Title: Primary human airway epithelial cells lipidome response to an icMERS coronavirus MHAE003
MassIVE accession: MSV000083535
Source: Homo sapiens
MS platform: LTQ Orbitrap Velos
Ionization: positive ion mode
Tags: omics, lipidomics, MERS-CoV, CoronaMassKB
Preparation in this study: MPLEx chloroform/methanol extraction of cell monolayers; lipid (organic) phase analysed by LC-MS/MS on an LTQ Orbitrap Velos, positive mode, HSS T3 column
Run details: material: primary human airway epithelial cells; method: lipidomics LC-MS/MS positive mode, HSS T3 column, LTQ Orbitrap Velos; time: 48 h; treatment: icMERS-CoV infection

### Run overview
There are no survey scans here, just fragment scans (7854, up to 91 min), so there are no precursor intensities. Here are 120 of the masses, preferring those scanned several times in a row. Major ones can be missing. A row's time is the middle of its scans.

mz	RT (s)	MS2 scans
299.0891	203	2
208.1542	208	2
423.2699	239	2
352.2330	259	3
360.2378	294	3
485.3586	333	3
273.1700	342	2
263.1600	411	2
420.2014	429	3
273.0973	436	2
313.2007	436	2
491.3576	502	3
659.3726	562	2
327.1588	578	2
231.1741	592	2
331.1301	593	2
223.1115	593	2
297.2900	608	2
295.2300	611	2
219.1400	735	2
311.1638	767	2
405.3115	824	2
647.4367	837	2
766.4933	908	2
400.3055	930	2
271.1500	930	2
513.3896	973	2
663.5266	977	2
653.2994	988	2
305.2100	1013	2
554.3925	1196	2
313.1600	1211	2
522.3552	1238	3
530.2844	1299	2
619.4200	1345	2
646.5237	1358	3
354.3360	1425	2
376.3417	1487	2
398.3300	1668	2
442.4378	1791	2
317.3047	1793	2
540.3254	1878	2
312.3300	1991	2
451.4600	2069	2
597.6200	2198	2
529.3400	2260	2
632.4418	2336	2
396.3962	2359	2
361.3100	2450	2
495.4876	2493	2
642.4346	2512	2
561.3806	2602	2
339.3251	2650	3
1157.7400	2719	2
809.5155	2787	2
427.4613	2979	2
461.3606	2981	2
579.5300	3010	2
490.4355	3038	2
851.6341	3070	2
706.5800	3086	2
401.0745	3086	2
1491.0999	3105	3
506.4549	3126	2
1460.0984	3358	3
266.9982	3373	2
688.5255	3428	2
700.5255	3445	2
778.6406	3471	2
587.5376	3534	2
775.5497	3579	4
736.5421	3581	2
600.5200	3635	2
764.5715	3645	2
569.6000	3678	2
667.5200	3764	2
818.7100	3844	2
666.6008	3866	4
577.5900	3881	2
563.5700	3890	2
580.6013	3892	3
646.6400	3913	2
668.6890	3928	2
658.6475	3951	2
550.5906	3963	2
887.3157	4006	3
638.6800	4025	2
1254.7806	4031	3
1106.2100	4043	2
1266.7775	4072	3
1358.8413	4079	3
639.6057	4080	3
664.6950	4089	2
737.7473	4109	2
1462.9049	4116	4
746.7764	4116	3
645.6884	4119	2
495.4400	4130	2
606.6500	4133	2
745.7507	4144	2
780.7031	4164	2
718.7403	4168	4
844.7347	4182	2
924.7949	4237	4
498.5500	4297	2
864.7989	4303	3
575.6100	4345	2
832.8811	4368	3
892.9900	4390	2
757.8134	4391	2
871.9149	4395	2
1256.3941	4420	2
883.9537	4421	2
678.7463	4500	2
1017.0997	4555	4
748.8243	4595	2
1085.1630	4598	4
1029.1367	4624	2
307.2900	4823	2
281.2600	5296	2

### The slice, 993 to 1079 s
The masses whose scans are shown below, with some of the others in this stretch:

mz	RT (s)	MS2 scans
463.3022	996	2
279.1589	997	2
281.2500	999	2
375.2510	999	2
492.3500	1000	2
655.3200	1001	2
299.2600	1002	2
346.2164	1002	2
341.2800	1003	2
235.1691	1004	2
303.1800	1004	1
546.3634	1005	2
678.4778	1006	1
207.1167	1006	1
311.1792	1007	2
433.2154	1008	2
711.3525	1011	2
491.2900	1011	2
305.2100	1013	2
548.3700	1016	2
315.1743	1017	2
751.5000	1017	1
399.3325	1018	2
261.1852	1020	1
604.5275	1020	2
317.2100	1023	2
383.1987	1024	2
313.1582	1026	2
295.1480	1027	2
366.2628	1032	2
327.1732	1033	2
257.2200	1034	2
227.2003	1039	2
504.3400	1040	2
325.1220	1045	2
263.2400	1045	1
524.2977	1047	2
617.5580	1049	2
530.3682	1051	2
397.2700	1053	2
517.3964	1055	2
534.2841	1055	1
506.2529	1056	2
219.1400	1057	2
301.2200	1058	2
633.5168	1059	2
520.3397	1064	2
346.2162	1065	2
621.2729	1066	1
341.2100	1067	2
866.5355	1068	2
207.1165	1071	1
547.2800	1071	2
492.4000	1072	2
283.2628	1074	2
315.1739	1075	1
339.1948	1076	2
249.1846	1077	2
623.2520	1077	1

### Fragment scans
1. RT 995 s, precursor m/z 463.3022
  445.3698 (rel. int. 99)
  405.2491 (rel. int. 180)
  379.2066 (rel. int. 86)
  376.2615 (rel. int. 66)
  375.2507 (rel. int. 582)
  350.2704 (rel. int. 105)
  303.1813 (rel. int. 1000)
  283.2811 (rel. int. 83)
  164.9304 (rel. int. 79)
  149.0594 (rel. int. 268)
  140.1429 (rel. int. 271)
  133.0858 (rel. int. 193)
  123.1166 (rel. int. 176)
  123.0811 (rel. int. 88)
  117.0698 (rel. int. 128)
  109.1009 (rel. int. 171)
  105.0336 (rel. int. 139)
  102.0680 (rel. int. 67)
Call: Small ions: 140.1429 C9H18N+, 123.1166 C9H15+, 123.0811 C8H11O+, 117.0698 C9H9+, 109.1009 C8H13+.

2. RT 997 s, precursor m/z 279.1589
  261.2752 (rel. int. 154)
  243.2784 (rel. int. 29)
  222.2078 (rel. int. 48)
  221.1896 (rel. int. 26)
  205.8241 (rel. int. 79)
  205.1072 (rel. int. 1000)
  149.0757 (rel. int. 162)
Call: Composition C16H23O4+; not identified further. A better scan would help confirm this. Much of the strong signal is not assigned to this ion.

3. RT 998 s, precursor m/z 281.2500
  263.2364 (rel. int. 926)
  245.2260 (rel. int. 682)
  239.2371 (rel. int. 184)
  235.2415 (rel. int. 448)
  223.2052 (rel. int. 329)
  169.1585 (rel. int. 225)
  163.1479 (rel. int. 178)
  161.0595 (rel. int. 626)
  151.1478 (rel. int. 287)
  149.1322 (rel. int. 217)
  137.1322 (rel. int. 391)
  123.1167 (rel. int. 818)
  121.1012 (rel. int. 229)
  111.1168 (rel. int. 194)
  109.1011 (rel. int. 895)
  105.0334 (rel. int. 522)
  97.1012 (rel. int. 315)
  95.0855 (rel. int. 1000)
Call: No confident match or formula.

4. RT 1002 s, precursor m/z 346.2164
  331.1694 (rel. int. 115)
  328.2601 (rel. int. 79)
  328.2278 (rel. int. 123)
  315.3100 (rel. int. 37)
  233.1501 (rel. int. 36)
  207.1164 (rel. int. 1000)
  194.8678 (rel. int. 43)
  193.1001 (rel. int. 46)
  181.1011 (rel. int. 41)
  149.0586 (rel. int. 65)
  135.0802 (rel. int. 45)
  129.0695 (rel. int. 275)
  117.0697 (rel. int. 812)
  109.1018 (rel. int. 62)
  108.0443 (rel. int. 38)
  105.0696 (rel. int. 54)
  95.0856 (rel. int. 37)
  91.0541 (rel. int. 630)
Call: Best ion formula, uncertain: C24H28NO+.
Peaks:
  91.0541 C7H7+
  105.0696 C8H9+
  109.1018 C8H13+
  117.0697 C9H9+
  129.0695 C10H9+
  135.0802 C9H11O+
  181.1011 C14H13+
  193.1001 C15H13+
  207.1164 C16H15+

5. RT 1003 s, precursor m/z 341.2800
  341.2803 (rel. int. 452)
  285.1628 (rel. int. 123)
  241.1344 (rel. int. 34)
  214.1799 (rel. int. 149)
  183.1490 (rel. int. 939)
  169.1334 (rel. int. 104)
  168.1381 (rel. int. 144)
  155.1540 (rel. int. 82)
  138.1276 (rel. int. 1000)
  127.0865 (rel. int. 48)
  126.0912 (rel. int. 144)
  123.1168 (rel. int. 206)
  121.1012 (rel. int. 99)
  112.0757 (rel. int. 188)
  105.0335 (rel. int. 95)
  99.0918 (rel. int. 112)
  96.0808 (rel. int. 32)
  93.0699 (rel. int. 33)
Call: Best ion formula, uncertain: C19H37N2O3+.
Peaks:
  99.0918 C5H11N2+
  105.0335 C7H5O+
  112.0757 C6H10NO+
  121.1012 C9H13+
  123.1168 C9H15+
  126.0912 C7H12NO+
  127.0865 C6H11N2O+
  138.1276 C9H16N+
  155.1540 C9H19N2+
  168.1381 C10H18NO+
  169.1334 C9H17N2O+
  183.1490 C10H19N2O+
  214.1799 C12H24NO2+
  341.2803 C19H37N2O3+ precursor

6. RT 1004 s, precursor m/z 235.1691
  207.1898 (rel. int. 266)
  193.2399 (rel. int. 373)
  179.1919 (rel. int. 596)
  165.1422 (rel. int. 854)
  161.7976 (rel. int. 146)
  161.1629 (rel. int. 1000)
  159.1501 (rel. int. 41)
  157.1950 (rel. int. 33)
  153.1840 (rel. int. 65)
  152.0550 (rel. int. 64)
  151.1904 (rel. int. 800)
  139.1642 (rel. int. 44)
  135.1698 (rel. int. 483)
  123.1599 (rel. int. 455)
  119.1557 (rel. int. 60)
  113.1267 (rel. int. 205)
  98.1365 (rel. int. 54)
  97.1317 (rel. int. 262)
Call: Composition C15H23O2+; not identified further. A better scan would help confirm this. Much of the strong signal is not assigned to this ion.

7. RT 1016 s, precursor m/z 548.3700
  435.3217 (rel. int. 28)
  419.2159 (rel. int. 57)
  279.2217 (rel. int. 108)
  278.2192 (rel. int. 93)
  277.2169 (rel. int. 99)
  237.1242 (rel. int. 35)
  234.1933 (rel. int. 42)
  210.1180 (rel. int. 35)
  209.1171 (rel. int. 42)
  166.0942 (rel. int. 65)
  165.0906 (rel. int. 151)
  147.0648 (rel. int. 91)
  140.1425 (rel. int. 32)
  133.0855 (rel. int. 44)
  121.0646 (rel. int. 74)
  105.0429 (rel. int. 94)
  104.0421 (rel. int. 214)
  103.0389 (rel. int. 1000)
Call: Best ion formula, uncertain: C28H55NO7P+. A better scan would help confirm this.
Peaks:
  103.0389 C4H7O3+
  121.0646 C8H9O+
  147.0648 C6H11O4+
  165.0906 C10H13O2+
  209.1171 C12H17O3+
  277.2169 C18H29O2+
  419.2159 C20H36O7P+

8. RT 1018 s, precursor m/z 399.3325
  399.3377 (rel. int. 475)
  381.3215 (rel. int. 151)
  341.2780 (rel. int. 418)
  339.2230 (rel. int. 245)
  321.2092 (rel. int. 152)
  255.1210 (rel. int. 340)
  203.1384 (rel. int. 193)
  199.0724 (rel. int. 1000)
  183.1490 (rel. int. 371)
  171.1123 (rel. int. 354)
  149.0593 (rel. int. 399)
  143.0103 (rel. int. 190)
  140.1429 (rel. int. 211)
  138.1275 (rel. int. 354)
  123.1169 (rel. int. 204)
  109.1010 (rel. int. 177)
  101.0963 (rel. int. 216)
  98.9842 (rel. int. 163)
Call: Neutral losses: H2O to 381.3215. Small ions: 140.1429 C9H18N+, 138.1275 C9H16N+, 123.1169 C9H15+, 109.1010 C8H13+, 101.0963 C6H13O+.

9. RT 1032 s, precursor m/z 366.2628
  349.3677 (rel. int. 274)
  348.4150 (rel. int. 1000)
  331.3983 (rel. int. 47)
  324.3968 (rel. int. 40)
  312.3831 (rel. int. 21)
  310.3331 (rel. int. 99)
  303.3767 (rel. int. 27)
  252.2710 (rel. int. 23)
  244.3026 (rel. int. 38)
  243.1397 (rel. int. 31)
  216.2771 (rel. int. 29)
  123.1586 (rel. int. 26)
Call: Composition C21H36NO4+; not identified further. A better scan would help confirm this. Much of the strong signal is not assigned to this ion.

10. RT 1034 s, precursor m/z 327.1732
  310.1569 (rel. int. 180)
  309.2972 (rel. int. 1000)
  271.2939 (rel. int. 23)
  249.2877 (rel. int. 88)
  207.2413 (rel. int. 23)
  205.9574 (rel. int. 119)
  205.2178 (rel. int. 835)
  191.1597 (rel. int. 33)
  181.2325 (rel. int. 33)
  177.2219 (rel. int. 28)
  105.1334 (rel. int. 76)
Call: Best ion formula, uncertain: C24H23O+. A better scan would help confirm this. Much of the strong signal is not assigned to this ion.

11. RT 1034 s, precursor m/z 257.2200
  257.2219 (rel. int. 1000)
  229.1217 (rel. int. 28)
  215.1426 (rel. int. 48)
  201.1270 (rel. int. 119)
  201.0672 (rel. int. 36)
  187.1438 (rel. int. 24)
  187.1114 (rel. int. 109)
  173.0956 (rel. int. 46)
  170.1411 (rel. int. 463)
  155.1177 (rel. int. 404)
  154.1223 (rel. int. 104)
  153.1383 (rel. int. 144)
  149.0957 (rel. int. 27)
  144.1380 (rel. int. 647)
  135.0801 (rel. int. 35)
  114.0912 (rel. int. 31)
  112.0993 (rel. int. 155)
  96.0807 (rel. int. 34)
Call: Candidate ion formulas, none certain: C14H29N2O2+ 0.10.

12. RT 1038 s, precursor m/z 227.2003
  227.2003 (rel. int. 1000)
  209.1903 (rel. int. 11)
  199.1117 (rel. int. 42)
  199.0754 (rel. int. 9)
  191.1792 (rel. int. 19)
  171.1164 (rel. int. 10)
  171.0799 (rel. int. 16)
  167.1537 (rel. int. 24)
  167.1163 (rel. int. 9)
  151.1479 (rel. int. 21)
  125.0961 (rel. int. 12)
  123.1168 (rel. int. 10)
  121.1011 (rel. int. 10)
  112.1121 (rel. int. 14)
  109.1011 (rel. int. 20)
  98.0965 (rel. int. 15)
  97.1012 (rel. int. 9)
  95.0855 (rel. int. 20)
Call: Likely formula C14H26O2 ([M+H]+, ion C14H27O2+).

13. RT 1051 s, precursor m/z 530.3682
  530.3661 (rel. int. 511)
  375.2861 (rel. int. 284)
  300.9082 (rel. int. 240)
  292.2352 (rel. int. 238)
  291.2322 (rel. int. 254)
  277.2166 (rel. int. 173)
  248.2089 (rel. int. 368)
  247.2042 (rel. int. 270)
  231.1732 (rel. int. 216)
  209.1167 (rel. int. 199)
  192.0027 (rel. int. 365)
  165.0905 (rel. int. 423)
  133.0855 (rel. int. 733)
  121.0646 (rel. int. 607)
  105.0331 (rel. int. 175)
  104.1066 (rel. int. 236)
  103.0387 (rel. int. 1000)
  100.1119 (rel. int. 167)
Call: Best ion formula, uncertain: C28H52NO8+.
Peaks:
  103.0387 C4H7O3+
  105.0331 C7H5O+
  121.0646 C8H9O+
  165.0905 C10H13O2+
  209.1167 C12H17O3+
  231.1732 C16H23O+
  247.2042 C17H27O+
  277.2166 C18H29O2+
  291.2322 C19H31O2+
  530.3661 C28H52NO8+ precursor

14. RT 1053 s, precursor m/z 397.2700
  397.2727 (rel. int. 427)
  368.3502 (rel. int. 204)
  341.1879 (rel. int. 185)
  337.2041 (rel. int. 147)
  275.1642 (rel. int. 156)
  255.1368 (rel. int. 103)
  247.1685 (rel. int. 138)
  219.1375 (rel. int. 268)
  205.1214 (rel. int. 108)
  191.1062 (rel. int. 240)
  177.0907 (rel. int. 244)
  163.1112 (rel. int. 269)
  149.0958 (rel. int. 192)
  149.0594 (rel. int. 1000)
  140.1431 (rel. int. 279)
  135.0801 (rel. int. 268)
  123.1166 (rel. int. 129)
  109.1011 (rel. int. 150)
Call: Small ions: 140.1431 C9H18N+, 123.1166 C9H15+, 109.1011 C8H13+.

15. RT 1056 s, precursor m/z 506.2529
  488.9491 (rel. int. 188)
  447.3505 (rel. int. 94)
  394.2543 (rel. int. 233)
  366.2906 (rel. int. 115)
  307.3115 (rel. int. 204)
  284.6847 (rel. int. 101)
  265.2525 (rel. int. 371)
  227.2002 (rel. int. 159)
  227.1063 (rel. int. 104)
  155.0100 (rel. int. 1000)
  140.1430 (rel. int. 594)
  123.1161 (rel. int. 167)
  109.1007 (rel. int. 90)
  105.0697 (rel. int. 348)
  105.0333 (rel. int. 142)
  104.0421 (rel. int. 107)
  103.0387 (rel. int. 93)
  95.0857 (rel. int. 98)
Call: Small ions: 140.1430 C9H18N+, 123.1161 C9H15+, 109.1007 C8H13+, 105.0697 C8H9+, 103.0387 C4H7O3+, 95.0857 C7H11+.

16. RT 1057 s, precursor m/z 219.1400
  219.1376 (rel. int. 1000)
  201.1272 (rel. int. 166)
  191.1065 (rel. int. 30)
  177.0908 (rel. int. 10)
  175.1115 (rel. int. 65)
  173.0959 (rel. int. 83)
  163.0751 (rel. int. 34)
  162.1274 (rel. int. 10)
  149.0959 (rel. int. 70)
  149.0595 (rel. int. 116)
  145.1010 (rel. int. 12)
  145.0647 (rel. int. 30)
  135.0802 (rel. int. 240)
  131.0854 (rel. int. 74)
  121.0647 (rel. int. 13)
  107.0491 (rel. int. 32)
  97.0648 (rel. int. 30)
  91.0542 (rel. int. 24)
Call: Likely formula C14H18O2 ([M+H]+, ion C14H19O2+).
Peaks:
  91.0542 C7H7+
  97.0648 C6H9O+
  107.0491 C7H7O+
  121.0647 C8H9O+ loss of C6H10O
  131.0854 C10H11+ loss of C4H8O2
  135.0802 C9H11O+ loss of C5H8O
  145.0647 C10H9O+ loss of C4H10O
  145.1010 C11H13+ loss of C3H6O2
  149.0595 C9H9O2+ loss of C5H10
  149.0959 C10H13O+ loss of C4H6O
  163.0751 C10H11O2+ loss of C4H8
  173.0959 C12H13O+ loss of C2H6O
  175.1115 C12H15O+ loss of C2H4O
  177.0908 C11H13O2+ loss of C3H6
  191.1065 C12H15O2+ loss of C2H4
  201.1272 C14H17O+ loss of H2O
  219.1376 C14H19O2+ precursor

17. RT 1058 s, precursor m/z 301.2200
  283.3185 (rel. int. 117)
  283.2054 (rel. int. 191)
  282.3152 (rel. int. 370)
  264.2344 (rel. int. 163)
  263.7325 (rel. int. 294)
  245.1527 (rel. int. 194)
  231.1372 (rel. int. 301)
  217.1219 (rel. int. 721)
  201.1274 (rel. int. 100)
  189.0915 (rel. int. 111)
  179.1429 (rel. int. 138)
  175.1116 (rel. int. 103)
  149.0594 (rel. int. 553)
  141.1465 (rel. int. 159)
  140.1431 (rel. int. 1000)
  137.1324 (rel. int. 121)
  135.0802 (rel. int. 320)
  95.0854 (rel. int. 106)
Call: Small ions: 137.1324 C10H17+, 95.0854 C7H11+.

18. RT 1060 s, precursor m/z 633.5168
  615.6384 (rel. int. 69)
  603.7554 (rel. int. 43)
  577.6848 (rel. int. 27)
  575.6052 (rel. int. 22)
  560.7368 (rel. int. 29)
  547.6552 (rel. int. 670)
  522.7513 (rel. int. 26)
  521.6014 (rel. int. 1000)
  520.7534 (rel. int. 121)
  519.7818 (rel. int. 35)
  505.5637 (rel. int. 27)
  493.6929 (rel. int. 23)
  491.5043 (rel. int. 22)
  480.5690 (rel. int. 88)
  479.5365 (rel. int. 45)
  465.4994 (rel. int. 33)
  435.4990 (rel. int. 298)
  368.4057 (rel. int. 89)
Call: Reads as inorganic or metal-containing ion. A better scan would help confirm this.

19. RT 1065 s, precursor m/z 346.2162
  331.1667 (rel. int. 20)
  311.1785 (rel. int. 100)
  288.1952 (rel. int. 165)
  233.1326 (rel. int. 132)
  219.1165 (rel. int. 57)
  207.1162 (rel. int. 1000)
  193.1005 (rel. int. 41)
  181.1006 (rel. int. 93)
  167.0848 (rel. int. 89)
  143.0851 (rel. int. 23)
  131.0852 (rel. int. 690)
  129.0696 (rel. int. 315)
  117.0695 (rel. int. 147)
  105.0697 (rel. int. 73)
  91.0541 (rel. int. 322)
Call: Best ion formula, uncertain: C24H28NO+.
Peaks:
  91.0541 C7H7+
  105.0697 C8H9+
  117.0695 C9H9+
  129.0696 C10H9+
  131.0852 C10H11+
  167.0848 C13H11+
  181.1006 C14H13+
  193.1005 C15H13+
  207.1162 C16H15+
  219.1165 C17H15+
  233.1326 C18H17+
  311.1785 C24H23+ loss of H2O + NH3

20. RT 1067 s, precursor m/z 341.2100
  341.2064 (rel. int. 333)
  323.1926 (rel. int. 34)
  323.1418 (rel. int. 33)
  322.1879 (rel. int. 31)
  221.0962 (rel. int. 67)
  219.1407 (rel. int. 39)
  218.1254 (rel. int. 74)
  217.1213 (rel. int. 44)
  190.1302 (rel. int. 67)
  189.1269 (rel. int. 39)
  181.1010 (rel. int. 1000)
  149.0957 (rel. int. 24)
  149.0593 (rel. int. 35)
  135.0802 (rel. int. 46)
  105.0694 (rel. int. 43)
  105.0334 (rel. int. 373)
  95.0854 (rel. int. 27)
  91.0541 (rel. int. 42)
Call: Best ion formula, uncertain: C22H29O3+.
Peaks:
  91.0541 C7H7+
  105.0334 C7H5O+
  105.0694 C8H9+
  135.0802 C9H11O+
  181.1010 C14H13+
  217.1213 C14H17O2+

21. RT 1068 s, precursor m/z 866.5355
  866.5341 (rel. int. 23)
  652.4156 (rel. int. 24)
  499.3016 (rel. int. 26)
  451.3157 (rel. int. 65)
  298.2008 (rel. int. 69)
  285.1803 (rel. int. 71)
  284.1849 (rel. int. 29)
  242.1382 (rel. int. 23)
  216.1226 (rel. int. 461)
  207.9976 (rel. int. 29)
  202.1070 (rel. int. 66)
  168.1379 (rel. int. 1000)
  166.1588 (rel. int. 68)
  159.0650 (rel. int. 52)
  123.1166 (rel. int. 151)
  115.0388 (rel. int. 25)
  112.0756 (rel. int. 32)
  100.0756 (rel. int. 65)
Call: Small ions: 166.1588 C11H20N+, 123.1166 C9H15+.

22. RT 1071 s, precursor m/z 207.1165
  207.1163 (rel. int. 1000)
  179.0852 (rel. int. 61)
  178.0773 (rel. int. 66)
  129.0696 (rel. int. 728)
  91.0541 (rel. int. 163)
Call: Composition C16H15+; not identified further.
Peaks:
  91.0541 C7H7+
  129.0696 C10H9+ loss of C6H6
  179.0852 C14H11+ loss of C2H4
  207.1163 C16H15+ precursor

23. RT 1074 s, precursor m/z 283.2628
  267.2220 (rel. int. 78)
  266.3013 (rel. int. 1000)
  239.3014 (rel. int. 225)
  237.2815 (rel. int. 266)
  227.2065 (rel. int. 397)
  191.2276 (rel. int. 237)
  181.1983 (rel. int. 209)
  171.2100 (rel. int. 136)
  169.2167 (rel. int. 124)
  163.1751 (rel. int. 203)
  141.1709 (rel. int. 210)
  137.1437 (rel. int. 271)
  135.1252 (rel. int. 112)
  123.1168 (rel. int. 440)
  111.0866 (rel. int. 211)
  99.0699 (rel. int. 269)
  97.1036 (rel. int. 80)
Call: Composition C18H35O2+; not identified further. A better scan would help confirm this. Much of the strong signal is not assigned to this ion.

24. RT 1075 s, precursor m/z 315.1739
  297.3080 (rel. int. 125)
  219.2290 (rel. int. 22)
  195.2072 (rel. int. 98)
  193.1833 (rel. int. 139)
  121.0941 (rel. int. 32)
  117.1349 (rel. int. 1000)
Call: Composition C23H23O+; not identified further. A better scan would help confirm this. Much of the strong signal is not assigned to this ion.

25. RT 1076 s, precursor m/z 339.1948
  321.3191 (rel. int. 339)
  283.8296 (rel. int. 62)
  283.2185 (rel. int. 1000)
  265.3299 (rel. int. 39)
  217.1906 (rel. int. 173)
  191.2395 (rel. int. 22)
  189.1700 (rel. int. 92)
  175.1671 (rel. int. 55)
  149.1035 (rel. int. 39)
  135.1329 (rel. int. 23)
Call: Composition C22H27O3+; not identified further. A better scan would help confirm this. Much of the strong signal is not assigned to this ion.

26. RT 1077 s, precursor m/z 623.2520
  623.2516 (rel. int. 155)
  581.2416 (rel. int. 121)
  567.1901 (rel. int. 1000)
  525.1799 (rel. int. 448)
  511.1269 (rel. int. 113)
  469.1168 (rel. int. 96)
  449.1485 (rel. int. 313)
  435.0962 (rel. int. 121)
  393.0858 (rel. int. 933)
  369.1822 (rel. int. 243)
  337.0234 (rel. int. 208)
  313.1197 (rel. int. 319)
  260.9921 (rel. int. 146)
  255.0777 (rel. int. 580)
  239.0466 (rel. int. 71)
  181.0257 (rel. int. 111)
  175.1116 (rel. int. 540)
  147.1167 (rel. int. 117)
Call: Neutral losses: C2H2O to 581.2416, C4H8 to 567.1901. Small ions: 147.1167 C11H15+.

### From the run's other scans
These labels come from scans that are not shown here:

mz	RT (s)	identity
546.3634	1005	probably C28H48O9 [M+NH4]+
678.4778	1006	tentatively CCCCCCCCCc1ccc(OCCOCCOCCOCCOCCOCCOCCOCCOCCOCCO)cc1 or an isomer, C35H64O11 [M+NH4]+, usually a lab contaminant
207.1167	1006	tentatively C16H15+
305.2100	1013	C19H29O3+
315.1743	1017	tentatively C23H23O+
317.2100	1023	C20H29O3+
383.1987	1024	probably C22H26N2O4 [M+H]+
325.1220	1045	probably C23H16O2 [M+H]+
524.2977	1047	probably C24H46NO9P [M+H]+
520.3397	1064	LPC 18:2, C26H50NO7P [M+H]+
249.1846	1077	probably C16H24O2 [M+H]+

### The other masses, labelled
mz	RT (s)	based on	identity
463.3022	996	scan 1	unassigned
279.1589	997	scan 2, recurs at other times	probably C16H23O4+ (the spectrum may be mixed) (perhaps background, or a peak's tail)
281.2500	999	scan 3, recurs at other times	unassigned (perhaps background, or a peak's tail)
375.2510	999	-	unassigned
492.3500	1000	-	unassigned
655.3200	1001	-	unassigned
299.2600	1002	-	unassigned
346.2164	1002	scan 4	tentatively C24H28NO+
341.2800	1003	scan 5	tentatively C19H37N2O3+
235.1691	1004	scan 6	probably C15H23O2+ (the spectrum may be mixed)
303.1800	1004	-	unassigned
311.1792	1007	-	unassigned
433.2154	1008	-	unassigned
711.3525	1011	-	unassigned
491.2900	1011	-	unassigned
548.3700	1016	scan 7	tentatively C28H55NO7P+
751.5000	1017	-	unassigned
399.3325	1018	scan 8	unassigned
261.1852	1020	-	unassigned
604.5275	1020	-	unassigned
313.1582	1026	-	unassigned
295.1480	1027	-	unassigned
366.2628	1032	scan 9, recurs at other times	probably C21H36NO4+ (the spectrum may be mixed) (perhaps background, or a peak's tail)
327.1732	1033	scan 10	tentatively C24H23O+ (the spectrum may be mixed)
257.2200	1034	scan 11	unassigned
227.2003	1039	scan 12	probably C14H26O2 [M+H]+
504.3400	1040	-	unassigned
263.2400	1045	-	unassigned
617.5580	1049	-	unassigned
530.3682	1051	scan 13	tentatively C28H52NO8+
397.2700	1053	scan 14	unassigned
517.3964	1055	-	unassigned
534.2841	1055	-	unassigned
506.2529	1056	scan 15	unassigned
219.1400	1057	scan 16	probably C14H18O2 [M+H]+
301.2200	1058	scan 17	unassigned
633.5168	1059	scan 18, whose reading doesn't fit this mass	unassigned
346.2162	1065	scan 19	tentatively C24H28NO+
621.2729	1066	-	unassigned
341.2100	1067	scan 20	tentatively C22H29O3+
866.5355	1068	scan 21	unassigned
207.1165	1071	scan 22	C16H15+
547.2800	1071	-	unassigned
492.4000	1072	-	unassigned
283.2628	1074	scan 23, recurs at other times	probably C18H35O2+ (the spectrum may be mixed) (perhaps background, or a peak's tail)
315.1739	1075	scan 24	probably C23H23O+ (the spectrum may be mixed)
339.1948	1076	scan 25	probably C22H27O3+ (the spectrum may be mixed)
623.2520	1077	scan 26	unassigned